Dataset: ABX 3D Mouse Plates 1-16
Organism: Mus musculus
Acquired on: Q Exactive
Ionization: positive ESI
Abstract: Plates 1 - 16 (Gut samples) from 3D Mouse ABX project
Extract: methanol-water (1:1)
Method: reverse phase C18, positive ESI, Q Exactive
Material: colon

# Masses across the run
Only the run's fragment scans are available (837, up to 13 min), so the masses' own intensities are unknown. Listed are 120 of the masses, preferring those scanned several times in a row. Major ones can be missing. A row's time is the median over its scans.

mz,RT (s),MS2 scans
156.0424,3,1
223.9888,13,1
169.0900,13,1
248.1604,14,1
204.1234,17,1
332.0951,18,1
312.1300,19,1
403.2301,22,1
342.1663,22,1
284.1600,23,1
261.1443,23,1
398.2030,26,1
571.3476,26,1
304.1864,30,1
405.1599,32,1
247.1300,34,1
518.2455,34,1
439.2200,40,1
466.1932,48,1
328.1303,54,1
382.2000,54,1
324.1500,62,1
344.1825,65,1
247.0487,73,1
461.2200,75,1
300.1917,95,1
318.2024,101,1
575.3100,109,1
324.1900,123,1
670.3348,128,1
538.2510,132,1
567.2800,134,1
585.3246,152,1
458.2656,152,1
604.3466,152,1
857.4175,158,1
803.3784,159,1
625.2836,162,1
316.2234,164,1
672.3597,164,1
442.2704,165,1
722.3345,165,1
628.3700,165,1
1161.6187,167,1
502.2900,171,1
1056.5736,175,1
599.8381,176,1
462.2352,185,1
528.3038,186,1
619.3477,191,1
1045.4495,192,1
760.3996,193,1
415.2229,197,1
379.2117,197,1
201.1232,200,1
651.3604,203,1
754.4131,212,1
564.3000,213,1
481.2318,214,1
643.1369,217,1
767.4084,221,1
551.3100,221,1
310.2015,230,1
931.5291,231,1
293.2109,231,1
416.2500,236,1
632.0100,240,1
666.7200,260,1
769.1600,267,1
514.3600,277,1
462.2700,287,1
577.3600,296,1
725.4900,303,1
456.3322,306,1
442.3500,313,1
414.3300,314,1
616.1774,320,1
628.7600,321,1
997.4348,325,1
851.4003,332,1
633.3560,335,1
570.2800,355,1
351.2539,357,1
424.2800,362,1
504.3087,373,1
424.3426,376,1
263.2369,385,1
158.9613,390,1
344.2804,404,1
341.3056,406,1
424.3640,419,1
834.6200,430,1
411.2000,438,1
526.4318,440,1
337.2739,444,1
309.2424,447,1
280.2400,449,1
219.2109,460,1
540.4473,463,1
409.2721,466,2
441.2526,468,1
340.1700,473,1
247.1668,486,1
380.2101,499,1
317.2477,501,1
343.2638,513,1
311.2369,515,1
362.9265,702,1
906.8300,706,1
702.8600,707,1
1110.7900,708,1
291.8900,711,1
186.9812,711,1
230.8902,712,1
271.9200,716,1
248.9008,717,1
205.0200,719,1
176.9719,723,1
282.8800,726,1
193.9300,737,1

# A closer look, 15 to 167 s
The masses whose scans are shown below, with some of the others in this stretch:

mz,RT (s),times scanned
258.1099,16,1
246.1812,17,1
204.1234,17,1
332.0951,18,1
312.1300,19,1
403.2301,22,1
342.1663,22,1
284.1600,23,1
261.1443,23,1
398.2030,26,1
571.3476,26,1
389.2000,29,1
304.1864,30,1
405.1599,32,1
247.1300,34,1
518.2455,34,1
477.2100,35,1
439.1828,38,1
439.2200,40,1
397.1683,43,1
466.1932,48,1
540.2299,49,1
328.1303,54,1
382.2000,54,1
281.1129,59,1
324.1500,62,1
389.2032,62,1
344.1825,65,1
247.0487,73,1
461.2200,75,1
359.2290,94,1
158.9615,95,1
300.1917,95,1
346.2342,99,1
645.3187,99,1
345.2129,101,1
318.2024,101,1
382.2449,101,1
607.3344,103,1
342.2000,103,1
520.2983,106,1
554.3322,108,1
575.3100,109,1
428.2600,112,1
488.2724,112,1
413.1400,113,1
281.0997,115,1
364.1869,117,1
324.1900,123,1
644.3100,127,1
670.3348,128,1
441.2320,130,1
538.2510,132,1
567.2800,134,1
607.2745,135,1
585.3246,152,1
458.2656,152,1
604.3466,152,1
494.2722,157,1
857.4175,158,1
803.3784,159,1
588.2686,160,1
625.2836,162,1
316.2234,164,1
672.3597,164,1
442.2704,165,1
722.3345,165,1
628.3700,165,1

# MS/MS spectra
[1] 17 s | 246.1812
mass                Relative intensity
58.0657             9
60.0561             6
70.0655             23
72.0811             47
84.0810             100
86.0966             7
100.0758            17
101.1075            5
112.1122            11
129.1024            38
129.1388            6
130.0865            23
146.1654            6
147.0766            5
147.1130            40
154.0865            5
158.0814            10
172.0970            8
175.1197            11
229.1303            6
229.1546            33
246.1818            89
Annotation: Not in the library, but it fragments like H-Lys-Leu-OH (CC(C)CC(NC(=O)C(N)CCCCN)C(=O)O) offset by -14.0157 = -CH2. 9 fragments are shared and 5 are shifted. Likely C11H23N3O3, observed as [M+H]+. The scaffold is a hypothesis.
Fragment ions: 70.0655: C4H8N+; 72.0811: C4H10N+; 84.0810: C5H10N+; 86.0966: C5H12N+; 101.1075: C5H13N2+; 130.0865: C6H12NO2+; 147.0766: C5H11N2O3+ (loss of C6H13N); 147.1130: C6H15N2O2+ (loss of C5H9NO); 229.1546: C11H21N2O3+ (loss of NH3); 246.1818: precursor

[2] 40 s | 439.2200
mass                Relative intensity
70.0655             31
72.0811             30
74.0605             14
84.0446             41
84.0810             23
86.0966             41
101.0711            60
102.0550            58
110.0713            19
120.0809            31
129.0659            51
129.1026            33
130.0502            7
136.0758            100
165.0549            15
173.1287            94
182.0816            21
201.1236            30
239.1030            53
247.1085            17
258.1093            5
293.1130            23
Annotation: Ion C20H31N4O7+, likely [M+H]+ of C20H30N4O7; structure open. Class: Polypeptides. A better scan would help confirm this.
Possible structures for C20H30N4O7 [M+H]+ (probability): CC(C)CC(N)C(=O)NC(CO)C(=O)NC(Cc1ccc(O)cc1)C(=O)NCC(=O)O (in silico), p=11%; other, p=89%
Fragment ions: 70.0655: C4H8N+; 72.0811: C4H10N+; 74.0605: C3H8NO+; 84.0446: C4H6NO+; 84.0810: C5H10N+; 86.0966: C5H12N+; 101.0711: C4H9N2O+; 102.0550: C4H8NO2+; 110.0713: C5H8N3+; 120.0809: C8H10N+; 129.0659: C5H9N2O2+; 130.0502: C5H8NO3+; 136.0758: C8H10NO+; 165.0549: C9H9O3+; 173.1287: C8H17N2O2+; 182.0816: C9H12NO3+; 201.1236: C9H17N2O3+; 239.1030: C11H15N2O4+; 247.1085: C13H15N2O3+; 258.1093: C10H16N3O5+; 293.1130: C14H17N2O5+

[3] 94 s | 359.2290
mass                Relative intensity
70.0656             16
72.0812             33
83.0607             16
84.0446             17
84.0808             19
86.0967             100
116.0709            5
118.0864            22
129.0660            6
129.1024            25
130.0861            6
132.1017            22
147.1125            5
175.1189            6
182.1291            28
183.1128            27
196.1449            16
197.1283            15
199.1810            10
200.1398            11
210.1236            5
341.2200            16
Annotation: [M+H]+ of C16H30N4O5; a weak lead is Gln-Val-Leu, CC(C)CC(NC(=O)C(NC(=O)C(N)CCC(N)=O)C(C)C)C(=O)O or something close to it.
Possible structures for C16H30N4O5 [M+H]+ (probability): Gln-Val-Leu, CC(C)CC(NC(=O)C(NC(=O)C(N)CCC(N)=O)C(C)C)C(=O)O, p=18%; Gln-Val-Ile, CCC(C)C(NC(=O)C(NC(=O)C(N)CCC(N)=O)C(C)C)C(=O)O, p=10%; Gln-Leu-Val, CC(C)CC(NC(=O)C(N)CCC(N)=O)C(=O)NC(C(=O)O)C(C)C, p=5%; other, p=67%
Fragment ions: 70.0656: C4H8N+; 72.0812: C4H10N+; 83.0607: C4H7N2+; 84.0446: C4H6NO+; 84.0808: C5H10N+; 86.0967: C5H12N+; 116.0709: C5H10NO2+; 118.0864: C5H12NO2+; 129.0660: C5H9N2O2+; 130.0861: C6H12NO2+; 132.1017: C6H14NO2+; 147.1125: C6H15N2O2+; 175.1189: C6H15N4O2+; 182.1291: C9H16N3O+; 183.1128: C9H15N2O2+; 196.1449: C10H18N3O+; 197.1283: C10H17N2O2+; 199.1810: C11H23N2O+; 200.1398: C9H18N3O2+; 210.1236: C10H16N3O2+; 341.2200: C16H29N4O4+ (loss of H2O)

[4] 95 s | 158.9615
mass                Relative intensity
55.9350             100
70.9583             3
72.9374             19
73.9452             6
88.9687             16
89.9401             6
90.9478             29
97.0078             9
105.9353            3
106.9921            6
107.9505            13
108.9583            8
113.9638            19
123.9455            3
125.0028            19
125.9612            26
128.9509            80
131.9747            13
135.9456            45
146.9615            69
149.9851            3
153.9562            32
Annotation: Reads as salt cluster ion.

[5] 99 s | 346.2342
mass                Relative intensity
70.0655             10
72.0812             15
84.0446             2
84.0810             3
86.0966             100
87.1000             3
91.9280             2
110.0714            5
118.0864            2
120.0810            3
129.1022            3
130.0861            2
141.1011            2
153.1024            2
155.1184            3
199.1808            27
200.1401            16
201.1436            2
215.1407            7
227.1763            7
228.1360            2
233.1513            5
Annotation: [M+H]+ of C16H31N3O5; a weak lead is Leu-Leu-Thr, CC(C)CC(N)C(=O)NC(CC(C)C)C(=O)NC(C(=O)O)C(C)O or something close to it. Class: Polypeptides.
Fragment ions: 70.0655: C4H8N+; 72.0812: C4H10N+; 86.0966: C5H12N+; 110.0714: C5H8N3+; 199.1808: C11H23N2O+; 200.1401: C9H18N3O2+; 227.1763: C12H23N2O2+

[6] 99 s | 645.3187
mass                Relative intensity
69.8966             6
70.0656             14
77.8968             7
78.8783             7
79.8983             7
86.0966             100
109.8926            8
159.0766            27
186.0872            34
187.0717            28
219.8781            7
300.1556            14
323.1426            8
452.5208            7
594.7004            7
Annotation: Tentative composition C26H45N8O11+.
Fragment ions: 70.0656: C4H8N+; 86.0966: C5H12N+; 159.0766: C6H11N2O3+; 186.0872: C7H12N3O3+; 187.0717: C7H11N2O4+; 300.1556: C13H22N3O5+

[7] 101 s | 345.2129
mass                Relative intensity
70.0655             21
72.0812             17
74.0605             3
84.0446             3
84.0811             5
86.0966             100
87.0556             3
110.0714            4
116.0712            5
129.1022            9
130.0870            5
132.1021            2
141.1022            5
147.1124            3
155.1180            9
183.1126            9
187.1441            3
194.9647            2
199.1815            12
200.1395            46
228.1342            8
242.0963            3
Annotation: [M+H]+ of C15H28N4O5; a weak lead is Ile-Asn-Val, CCC(C)C(N)C(=O)NC(CC(N)=O)C(=O)NC(C(=O)O)C(C)C or something close to it. Class: Polypeptides. A better scan would help confirm this.
Possible structures for C15H28N4O5 [M+H]+ (probability): Ile-Asn-Val, CCC(C)C(N)C(=O)NC(CC(N)=O)C(=O)NC(C(=O)O)C(C)C, p=34%; Leu-Asn-Val, CC(C)CC(N)C(=O)NC(CC(N)=O)C(=O)NC(C(=O)O)C(C)C, p=6%; other, p=60%
Fragment ions: 70.0655: C4H8N+; 72.0812: C4H10N+; 84.0811: C5H10N+; 86.0966: C5H12N+; 116.0712: C5H10NO2+; 130.0870: C6H12NO2+; 141.1022: C7H13N2O+; 155.1180: C8H15N2O+; 183.1126: C9H15N2O2+; 199.1815: C11H23N2O+; 200.1395: C9H18N3O2+; 228.1342: C10H18N3O3+

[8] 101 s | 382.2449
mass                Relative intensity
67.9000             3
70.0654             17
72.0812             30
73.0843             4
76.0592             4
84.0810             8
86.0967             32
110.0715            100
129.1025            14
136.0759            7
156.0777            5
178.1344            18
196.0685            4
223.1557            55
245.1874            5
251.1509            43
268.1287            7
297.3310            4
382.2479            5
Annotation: [M+H]+ of C18H31N5O4; a weak lead is CCC(C)C(NC(=O)C(Cc1cnc[nH]1)NC(=O)C(N)CC(C)C)C(=O)O or something close to it. Class: Polypeptides.
Fragment ions: 70.0654: C4H8N+; 72.0812: C4H10N+; 84.0810: C5H10N+; 86.0967: C5H12N+; 110.0715: C5H8N3+; 136.0759: C8H10NO+; 156.0777: C6H10N3O2+; 178.1344: C10H16N3+; 223.1557: C11H19N4O+; 245.1874: C12H25N2O3+; 251.1509: C12H19N4O2+; 268.1287: C12H18N3O4+; 382.2479: precursor

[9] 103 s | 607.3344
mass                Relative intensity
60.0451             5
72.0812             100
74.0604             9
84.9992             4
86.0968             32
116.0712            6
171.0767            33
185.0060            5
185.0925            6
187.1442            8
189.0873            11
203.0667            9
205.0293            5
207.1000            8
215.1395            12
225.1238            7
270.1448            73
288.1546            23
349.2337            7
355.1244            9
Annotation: Fragments with one fitting formula: 171.0767 C7H11N2O3+, 116.0712 C5H10NO2+, 86.0968 C5H12N+, 74.0604 C3H8NO+, 72.0812 C4H10N+, 60.0451 C2H6NO+.

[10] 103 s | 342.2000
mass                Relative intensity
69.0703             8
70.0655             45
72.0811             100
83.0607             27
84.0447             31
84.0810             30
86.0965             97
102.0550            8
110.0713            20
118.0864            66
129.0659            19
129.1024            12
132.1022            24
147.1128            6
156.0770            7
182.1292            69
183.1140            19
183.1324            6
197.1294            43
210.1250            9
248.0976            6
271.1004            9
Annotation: Tentative composition C14H29N3NaO5+. Another ion of the same compound would help confirm this.
Fragment ions: 69.0703: C5H9+; 70.0655: C4H8N+; 72.0811: C4H10N+; 83.0607: C4H7N2+; 84.0447: C4H6NO+; 84.0810: C5H10N+; 86.0965: C5H12N+; 102.0550: C4H8NO2+; 110.0713: C5H8N3+; 118.0864: C5H12NO2+; 129.0659: C5H9N2O2+; 132.1022: C6H14NO2+; 147.1128: C6H15N2O2+; 156.0770: C6H10N3O2+; 182.1292: C9H16N3O+

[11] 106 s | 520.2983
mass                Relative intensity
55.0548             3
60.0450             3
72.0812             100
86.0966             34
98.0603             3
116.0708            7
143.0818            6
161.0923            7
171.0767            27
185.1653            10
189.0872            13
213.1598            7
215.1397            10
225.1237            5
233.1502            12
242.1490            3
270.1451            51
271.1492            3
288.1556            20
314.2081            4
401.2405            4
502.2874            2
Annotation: [M+H]+ of C22H41N5O9; a weak lead is Seryl-Threonyl-Valyl-Leucyl-Threonine, CC(C)CC(NC(=O)C(NC(=O)C(NC(=O)C(N)CO)C(C)O)C(C)C)C(=O)NC(C(=O)O)C(C)O or something close to it. Class: Carboxylic acids and derivatives.
Fragment ions: 72.0812: C4H10N+; 86.0966: C5H12N+; 116.0708: C5H10NO2+; 143.0818: C6H11N2O2+; 161.0923: C6H13N2O3+; 171.0767: C7H11N2O3+; 185.1653: C10H21N2O+; 189.0872: C7H13N2O4+; 213.1598: C11H21N2O2+; 215.1397: C10H19N2O3+; 225.1237: C11H17N2O3+; 233.1502: C10H21N2O4+; 270.1451: C12H20N3O4+; 288.1556: C12H22N3O5+

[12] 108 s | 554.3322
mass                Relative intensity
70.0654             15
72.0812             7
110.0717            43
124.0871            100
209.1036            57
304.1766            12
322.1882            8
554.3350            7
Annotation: Ion C25H44N7O7+, likely [M+H]+ of C25H43N7O7; structure open. Class: Polypeptides.
Fragment ions: 70.0654: C4H8N+; 72.0812: C4H10N+; 110.0717: C5H8N3+; 124.0871: C6H10N3+; 209.1036: C9H13N4O2+; 322.1882: C15H24N5O3+; 554.3350: precursor

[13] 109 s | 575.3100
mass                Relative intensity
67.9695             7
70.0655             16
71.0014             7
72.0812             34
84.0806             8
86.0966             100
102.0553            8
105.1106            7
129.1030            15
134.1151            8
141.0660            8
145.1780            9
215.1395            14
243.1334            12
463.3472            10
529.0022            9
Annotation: Fragments with one fitting formula: 141.0660 C6H9N2O2+, 102.0553 C4H8NO2+, 86.0966 C5H12N+, 84.0806 C5H10N+, 72.0812 C4H10N+, 70.0655 C4H8N+.

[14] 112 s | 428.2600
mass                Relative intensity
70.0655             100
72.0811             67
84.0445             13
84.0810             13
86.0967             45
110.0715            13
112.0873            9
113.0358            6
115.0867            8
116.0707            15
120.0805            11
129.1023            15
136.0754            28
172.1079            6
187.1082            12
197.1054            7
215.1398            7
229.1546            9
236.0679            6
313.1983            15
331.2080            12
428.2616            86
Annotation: Ion C18H34N7O5+, likely [M+H]+ of C18H33N7O5; structure open.
Possible structures for C18H33N7O5 [M+H]+ (probability): CC(C)C(N)C(=O)NCC(=O)NC(CCCNC(=N)N)C(=O)N1CCCC1C(=O)O (in silico), p=10%; other, p=90%
Fragment ions: 70.0655: C4H8N+; 72.0811: C4H10N+; 84.0445: C4H6NO+; 84.0810: C5H10N+; 86.0967: C5H12N+; 110.0715: C5H8N3+; 112.0873: C5H10N3+; 115.0867: C5H11N2O+; 116.0707: C5H10NO2+; 120.0805: C8H10N+; 136.0754: C8H10NO+; 172.1079: C7H14N3O2+; 187.1082: C8H15N2O3+; 215.1398: C10H19N2O3+; 229.1546: C11H21N2O3+; 313.1983: C13H25N6O3+; 428.2616: precursor

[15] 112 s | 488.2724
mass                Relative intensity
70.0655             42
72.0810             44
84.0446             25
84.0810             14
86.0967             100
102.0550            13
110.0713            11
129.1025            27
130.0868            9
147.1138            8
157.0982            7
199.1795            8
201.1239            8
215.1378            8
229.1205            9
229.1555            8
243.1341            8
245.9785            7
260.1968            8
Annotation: Tentative composition C21H38N5O8+.
Fragment ions: 70.0655: C4H8N+; 72.0810: C4H10N+; 84.0446: C4H6NO+; 84.0810: C5H10N+; 86.0967: C5H12N+; 102.0550: C4H8NO2+; 110.0713: C5H8N3+; 130.0868: C6H12NO2+; 147.1138: C6H15N2O2+; 157.0982: C7H13N2O2+; 201.1239: C9H17N2O3+; 229.1555: C11H21N2O3+; 243.1341: C11H19N2O4+; 260.1968: C12H26N3O3+

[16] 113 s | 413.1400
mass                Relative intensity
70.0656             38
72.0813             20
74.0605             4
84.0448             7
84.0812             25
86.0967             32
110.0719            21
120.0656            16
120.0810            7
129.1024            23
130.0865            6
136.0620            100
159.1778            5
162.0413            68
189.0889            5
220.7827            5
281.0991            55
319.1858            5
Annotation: Likely N6-Threonylcarbamoyladenosine, CC(O)C(NC(=O)Nc1ncnc2c1ncn2C1OC(CO)C(O)C1O)C(=O)O (C15H20N6O8, [M+H]+). Class: Purine nucleosides.
Possible structures for C15H20N6O8 [M+H]+ (probability): N6-Threonylcarbamoyladenosine, CC(O)C(NC(=O)Nc1ncnc2c1ncn2C1OC(CO)C(O)C1O)C(=O)O, p=70%; other, p=30%
Fragment ions: 70.0656: C4H8N+; 72.0813: C4H10N+; 74.0605: C3H8NO+; 84.0448: C4H6NO+; 84.0812: C5H10N+; 86.0967: C5H12N+; 110.0719: C5H8N3+; 120.0656: C4H10NO3+ from *NC(C(=O)O)C(C)O; 120.0810: C8H10N+; 130.0865: C6H12NO2+; 136.0620: C5H6N5+ protonated adenine; 162.0413: C6H4N5O+; 189.0889: C8H9N6+

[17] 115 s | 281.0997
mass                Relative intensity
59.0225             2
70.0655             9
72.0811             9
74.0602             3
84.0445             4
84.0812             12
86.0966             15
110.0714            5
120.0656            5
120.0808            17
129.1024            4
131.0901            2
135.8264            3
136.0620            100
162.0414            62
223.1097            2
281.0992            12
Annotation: [M+H]+ of C10H12N6O4; best candidate, uncertain: 3-hydroxy-2-(7H-purin-6-ylcarbamoylamino)butanoic acid, CC(O)C(NC(=O)Nc1ncnc2nc[nH]c12)C(=O)O.
Possible structures for C10H12N6O4 [M+H]+ (probability): 3-hydroxy-2-(7H-purin-6-ylcarbamoylamino)butanoic acid, CC(O)C(NC(=O)Nc1ncnc2nc[nH]c12)C(=O)O, p=63%; other, p=37%
Fragment ions: 70.0655: C4H8N+; 72.0811: C4H10N+; 84.0445: C4H6NO+; 84.0812: C5H10N+; 110.0714: C5H8N3+; 120.0656: C4H10NO3+; 136.0620: C5H6N5+; 162.0414: C6H4N5O+; 281.0992: precursor

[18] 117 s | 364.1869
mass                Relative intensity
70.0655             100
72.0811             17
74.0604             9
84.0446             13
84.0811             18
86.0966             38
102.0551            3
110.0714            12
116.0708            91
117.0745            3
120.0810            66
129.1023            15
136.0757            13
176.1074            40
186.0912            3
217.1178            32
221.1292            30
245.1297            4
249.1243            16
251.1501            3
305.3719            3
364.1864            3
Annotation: [M+H]+ of C18H25N3O5; a weak lead is Phe-Thr-Pro, CC(O)C(NC(=O)C(N)Cc1ccccc1)C(=O)N1CCCC1C(=O)O or something close to it. Class: Carboxylic acids and derivatives.
Fragment ions: 70.0655: C4H8N+; 72.0811: C4H10N+; 74.0604: C3H8NO+; 84.0446: C4H6NO+; 84.0811: C5H10N+; 86.0966: C5H12N+; 110.0714: C5H8N3+; 116.0708: C5H10NO2+; 120.0810: C8H10N+; 136.0757: C8H10NO+; 176.1074: C11H14NO+; 217.1178: C9H17N2O4+; 221.1292: C12H17N2O2+; 249.1243: C13H17N2O3+; 364.1864: precursor

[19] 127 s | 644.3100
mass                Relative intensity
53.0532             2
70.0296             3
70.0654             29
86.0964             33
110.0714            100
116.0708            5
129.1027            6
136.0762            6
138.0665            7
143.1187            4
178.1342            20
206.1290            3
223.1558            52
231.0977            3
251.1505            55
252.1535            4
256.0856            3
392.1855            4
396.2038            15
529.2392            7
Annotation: Fragments with one fitting formula: 138.0665 C6H8N3O+, 136.0762 C8H10NO+, 110.0714 C5H8N3+, 86.0964 C5H12N+, 70.0654 C4H8N+.

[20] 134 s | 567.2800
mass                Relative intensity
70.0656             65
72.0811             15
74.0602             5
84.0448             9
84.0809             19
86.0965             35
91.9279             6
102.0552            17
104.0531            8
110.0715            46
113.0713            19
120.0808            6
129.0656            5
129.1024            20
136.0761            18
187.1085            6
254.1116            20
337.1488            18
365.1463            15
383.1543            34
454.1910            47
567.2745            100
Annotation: Fragments with one fitting formula: 136.0761 C8H10NO+, 129.0656 C5H9N2O2+, 120.0808 C8H10N+, 113.0713 C5H9N2O+, 110.0715 C5H8N3+, 102.0552 C4H8NO2+, 86.0965 C5H12N+, 84.0809 C5H10N+, 84.0448 C4H6NO+, 74.0602 C3H8NO+, 72.0811 C4H10N+, 70.0656 C4H8N+.

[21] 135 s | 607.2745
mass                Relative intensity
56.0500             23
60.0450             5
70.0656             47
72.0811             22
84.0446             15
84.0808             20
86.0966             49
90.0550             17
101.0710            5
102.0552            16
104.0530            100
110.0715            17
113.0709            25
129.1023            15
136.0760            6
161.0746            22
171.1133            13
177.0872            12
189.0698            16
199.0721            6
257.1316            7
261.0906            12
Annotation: Fragments with one fitting formula: 171.1133 C8H15N2O2+, 136.0760 C8H10NO+, 113.0709 C5H9N2O+, 110.0715 C5H8N3+, 102.0552 C4H8NO2+, 90.0550 C3H8NO2+, 86.0966 C5H12N+, 84.0808 C5H10N+, 84.0446 C4H6NO+, 72.0811 C4H10N+, 70.0656 C4H8N+, 56.0500 C3H6N+.

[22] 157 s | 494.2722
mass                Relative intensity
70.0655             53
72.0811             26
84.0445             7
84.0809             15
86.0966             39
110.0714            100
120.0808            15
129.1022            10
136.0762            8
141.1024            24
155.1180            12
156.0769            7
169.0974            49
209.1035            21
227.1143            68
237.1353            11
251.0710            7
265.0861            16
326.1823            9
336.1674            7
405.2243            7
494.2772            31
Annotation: Ion C22H36N7O6+, likely [M+H]+ of C22H35N7O6; structure open. Class: Polypeptides.
Fragment ions: 70.0655: C4H8N+; 72.0811: C4H10N+; 84.0445: C4H6NO+; 84.0809: C5H10N+; 86.0966: C5H12N+; 110.0714: C5H8N3+; 120.0808: C8H10N+; 136.0762: C8H10NO+; 141.1024: C7H13N2O+; 155.1180: C8H15N2O+; 156.0769: C6H10N3O2+; 169.0974: C8H13N2O2+; 209.1035: C9H13N4O2+; 227.1143: C9H15N4O3+; 237.1353: C11H17N4O2+; 251.0710: C16H11O3+; 265.0861: C17H13O3+; 326.1823: C14H24N5O4+; 336.1674: C15H22N5O4+; 405.2243: C19H29N6O4+ (loss of C3H7NO2); 494.2772: precursor

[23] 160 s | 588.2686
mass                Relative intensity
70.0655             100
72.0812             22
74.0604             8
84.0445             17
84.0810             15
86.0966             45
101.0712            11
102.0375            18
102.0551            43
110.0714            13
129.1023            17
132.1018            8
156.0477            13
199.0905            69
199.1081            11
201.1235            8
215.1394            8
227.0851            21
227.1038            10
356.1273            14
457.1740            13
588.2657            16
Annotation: Fragments with one fitting formula: 132.1018 C6H14NO2+, 110.0714 C5H8N3+, 102.0551 C4H8NO2+, 101.0712 C4H9N2O+, 86.0966 C5H12N+, 84.0810 C5H10N+, 84.0445 C4H6NO+, 74.0604 C3H8NO+, 72.0812 C4H10N+, 70.0655 C4H8N+.

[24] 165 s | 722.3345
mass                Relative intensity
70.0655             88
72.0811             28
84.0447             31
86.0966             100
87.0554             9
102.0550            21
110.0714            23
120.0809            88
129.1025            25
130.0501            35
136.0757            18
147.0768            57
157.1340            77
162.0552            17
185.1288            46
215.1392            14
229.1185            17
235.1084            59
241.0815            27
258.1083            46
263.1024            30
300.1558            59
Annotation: Ion C32H48N7O12+, likely [M+H]+ of C32H47N7O12; structure open.
Possible structures for C32H47N7O12 [M+H]+ (probability): CC(C)CC(NC(=O)C(C)N)C(=O)NC(CC(=O)O)C(=O)NC(Cc1ccccc1)C(=O)NC(CCC(=O)O)C(=O)NC(CCC(N)=O)C(=O)O (in silico), p=10%; other, p=90%
Fragment ions: 70.0655: C4H8N+; 72.0811: C4H10N+; 84.0447: C4H6NO+; 86.0966: C5H12N+; 87.0554: C3H7N2O+; 102.0550: C4H8NO2+; 110.0714: C5H8N3+; 120.0809: C8H10N+; 130.0501: C5H8NO3+; 136.0757: C8H10NO+; 147.0768: C5H11N2O3+; 157.1340: C8H17N2O+; 162.0552: C9H8NO2+; 185.1288: C9H17N2O2+; 215.1392: C10H19N2O3+; 229.1185: C10H17N2O4+; 235.1084: C12H15N2O3+; 241.0815: C10H13N2O5+; 258.1083: C10H16N3O5+; 263.1024: C13H15N2O4+; 300.1558: C13H22N3O5+

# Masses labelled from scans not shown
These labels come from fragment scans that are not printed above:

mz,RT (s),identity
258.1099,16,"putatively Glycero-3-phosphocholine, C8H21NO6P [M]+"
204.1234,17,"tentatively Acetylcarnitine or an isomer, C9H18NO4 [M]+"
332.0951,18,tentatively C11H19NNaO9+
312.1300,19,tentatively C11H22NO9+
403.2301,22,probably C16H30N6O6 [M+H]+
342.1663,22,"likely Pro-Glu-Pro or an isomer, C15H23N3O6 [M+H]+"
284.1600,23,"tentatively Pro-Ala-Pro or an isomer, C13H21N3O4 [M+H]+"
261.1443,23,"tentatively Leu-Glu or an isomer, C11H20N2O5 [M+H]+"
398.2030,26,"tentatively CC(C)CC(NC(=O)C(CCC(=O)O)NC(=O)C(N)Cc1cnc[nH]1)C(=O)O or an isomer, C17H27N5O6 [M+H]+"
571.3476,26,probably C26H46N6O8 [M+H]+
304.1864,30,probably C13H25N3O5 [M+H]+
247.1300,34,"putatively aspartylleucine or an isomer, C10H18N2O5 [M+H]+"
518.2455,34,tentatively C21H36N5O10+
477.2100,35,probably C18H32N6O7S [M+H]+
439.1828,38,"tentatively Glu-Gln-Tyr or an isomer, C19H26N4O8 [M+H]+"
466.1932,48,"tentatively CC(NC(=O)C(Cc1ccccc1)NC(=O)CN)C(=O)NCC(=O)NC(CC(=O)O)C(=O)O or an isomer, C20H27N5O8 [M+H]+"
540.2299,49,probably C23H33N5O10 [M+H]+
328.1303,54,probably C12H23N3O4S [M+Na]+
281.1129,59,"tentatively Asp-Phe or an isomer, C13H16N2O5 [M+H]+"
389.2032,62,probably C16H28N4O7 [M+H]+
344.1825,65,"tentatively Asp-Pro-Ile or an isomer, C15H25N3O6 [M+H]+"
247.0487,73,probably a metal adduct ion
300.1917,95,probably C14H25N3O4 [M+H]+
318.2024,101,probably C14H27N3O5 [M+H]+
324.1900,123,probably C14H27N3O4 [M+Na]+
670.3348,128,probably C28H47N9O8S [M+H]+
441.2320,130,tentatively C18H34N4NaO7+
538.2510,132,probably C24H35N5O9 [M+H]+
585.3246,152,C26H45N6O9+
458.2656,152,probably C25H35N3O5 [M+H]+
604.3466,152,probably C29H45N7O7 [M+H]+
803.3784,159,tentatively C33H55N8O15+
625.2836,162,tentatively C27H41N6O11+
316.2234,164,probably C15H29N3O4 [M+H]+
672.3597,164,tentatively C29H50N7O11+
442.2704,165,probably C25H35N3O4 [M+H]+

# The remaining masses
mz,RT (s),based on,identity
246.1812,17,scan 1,probably C11H23N3O3 [M+H]+
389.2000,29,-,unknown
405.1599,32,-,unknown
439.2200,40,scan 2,probably C20H30N4O7 [M+H]+
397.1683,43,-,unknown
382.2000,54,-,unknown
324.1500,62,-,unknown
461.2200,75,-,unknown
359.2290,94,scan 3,"tentatively Gln-Val-Leu or an isomer, C16H30N4O5 [M+H]+"
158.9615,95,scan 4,probably a salt cluster ion
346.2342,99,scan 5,"tentatively Leu-Leu-Thr or an isomer, C16H31N3O5 [M+H]+"
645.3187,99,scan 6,tentatively C26H45N8O11+
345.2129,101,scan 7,"tentatively Ile-Asn-Val or an isomer, C15H28N4O5 [M+H]+"
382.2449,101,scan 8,"tentatively CCC(C)C(NC(=O)C(Cc1cnc[nH]1)NC(=O)C(N)CC(C)C)C(=O)O or an isomer, C18H31N5O4 [M+H]+"
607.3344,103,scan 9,unknown
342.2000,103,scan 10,tentatively C14H29N3NaO5+
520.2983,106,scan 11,"tentatively Seryl-Threonyl-Valyl-Leucyl-Threonine or an isomer, C22H41N5O9 [M+H]+"
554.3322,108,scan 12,probably C25H43N7O7 [M+H]+
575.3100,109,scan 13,unknown
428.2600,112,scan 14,probably C18H33N7O5 [M+H]+
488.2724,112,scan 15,tentatively C21H38N5O8+
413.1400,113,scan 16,"likely N6-Threonylcarbamoyladenosine, C15H20N6O8 [M+H]+"
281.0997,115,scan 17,"tentatively 3-hydroxy-2-(7H-purin-6-ylcarbamoylamino)butanoic acid, C10H12N6O4 [M+H]+"
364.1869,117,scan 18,"tentatively Phe-Thr-Pro or an isomer, C18H25N3O5 [M+H]+"
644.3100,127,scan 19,unknown
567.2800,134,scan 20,unknown
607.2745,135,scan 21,unknown
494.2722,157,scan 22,probably C22H35N7O6 [M+H]+
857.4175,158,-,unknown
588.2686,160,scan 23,unknown
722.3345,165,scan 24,probably C32H47N7O12 [M+H]+
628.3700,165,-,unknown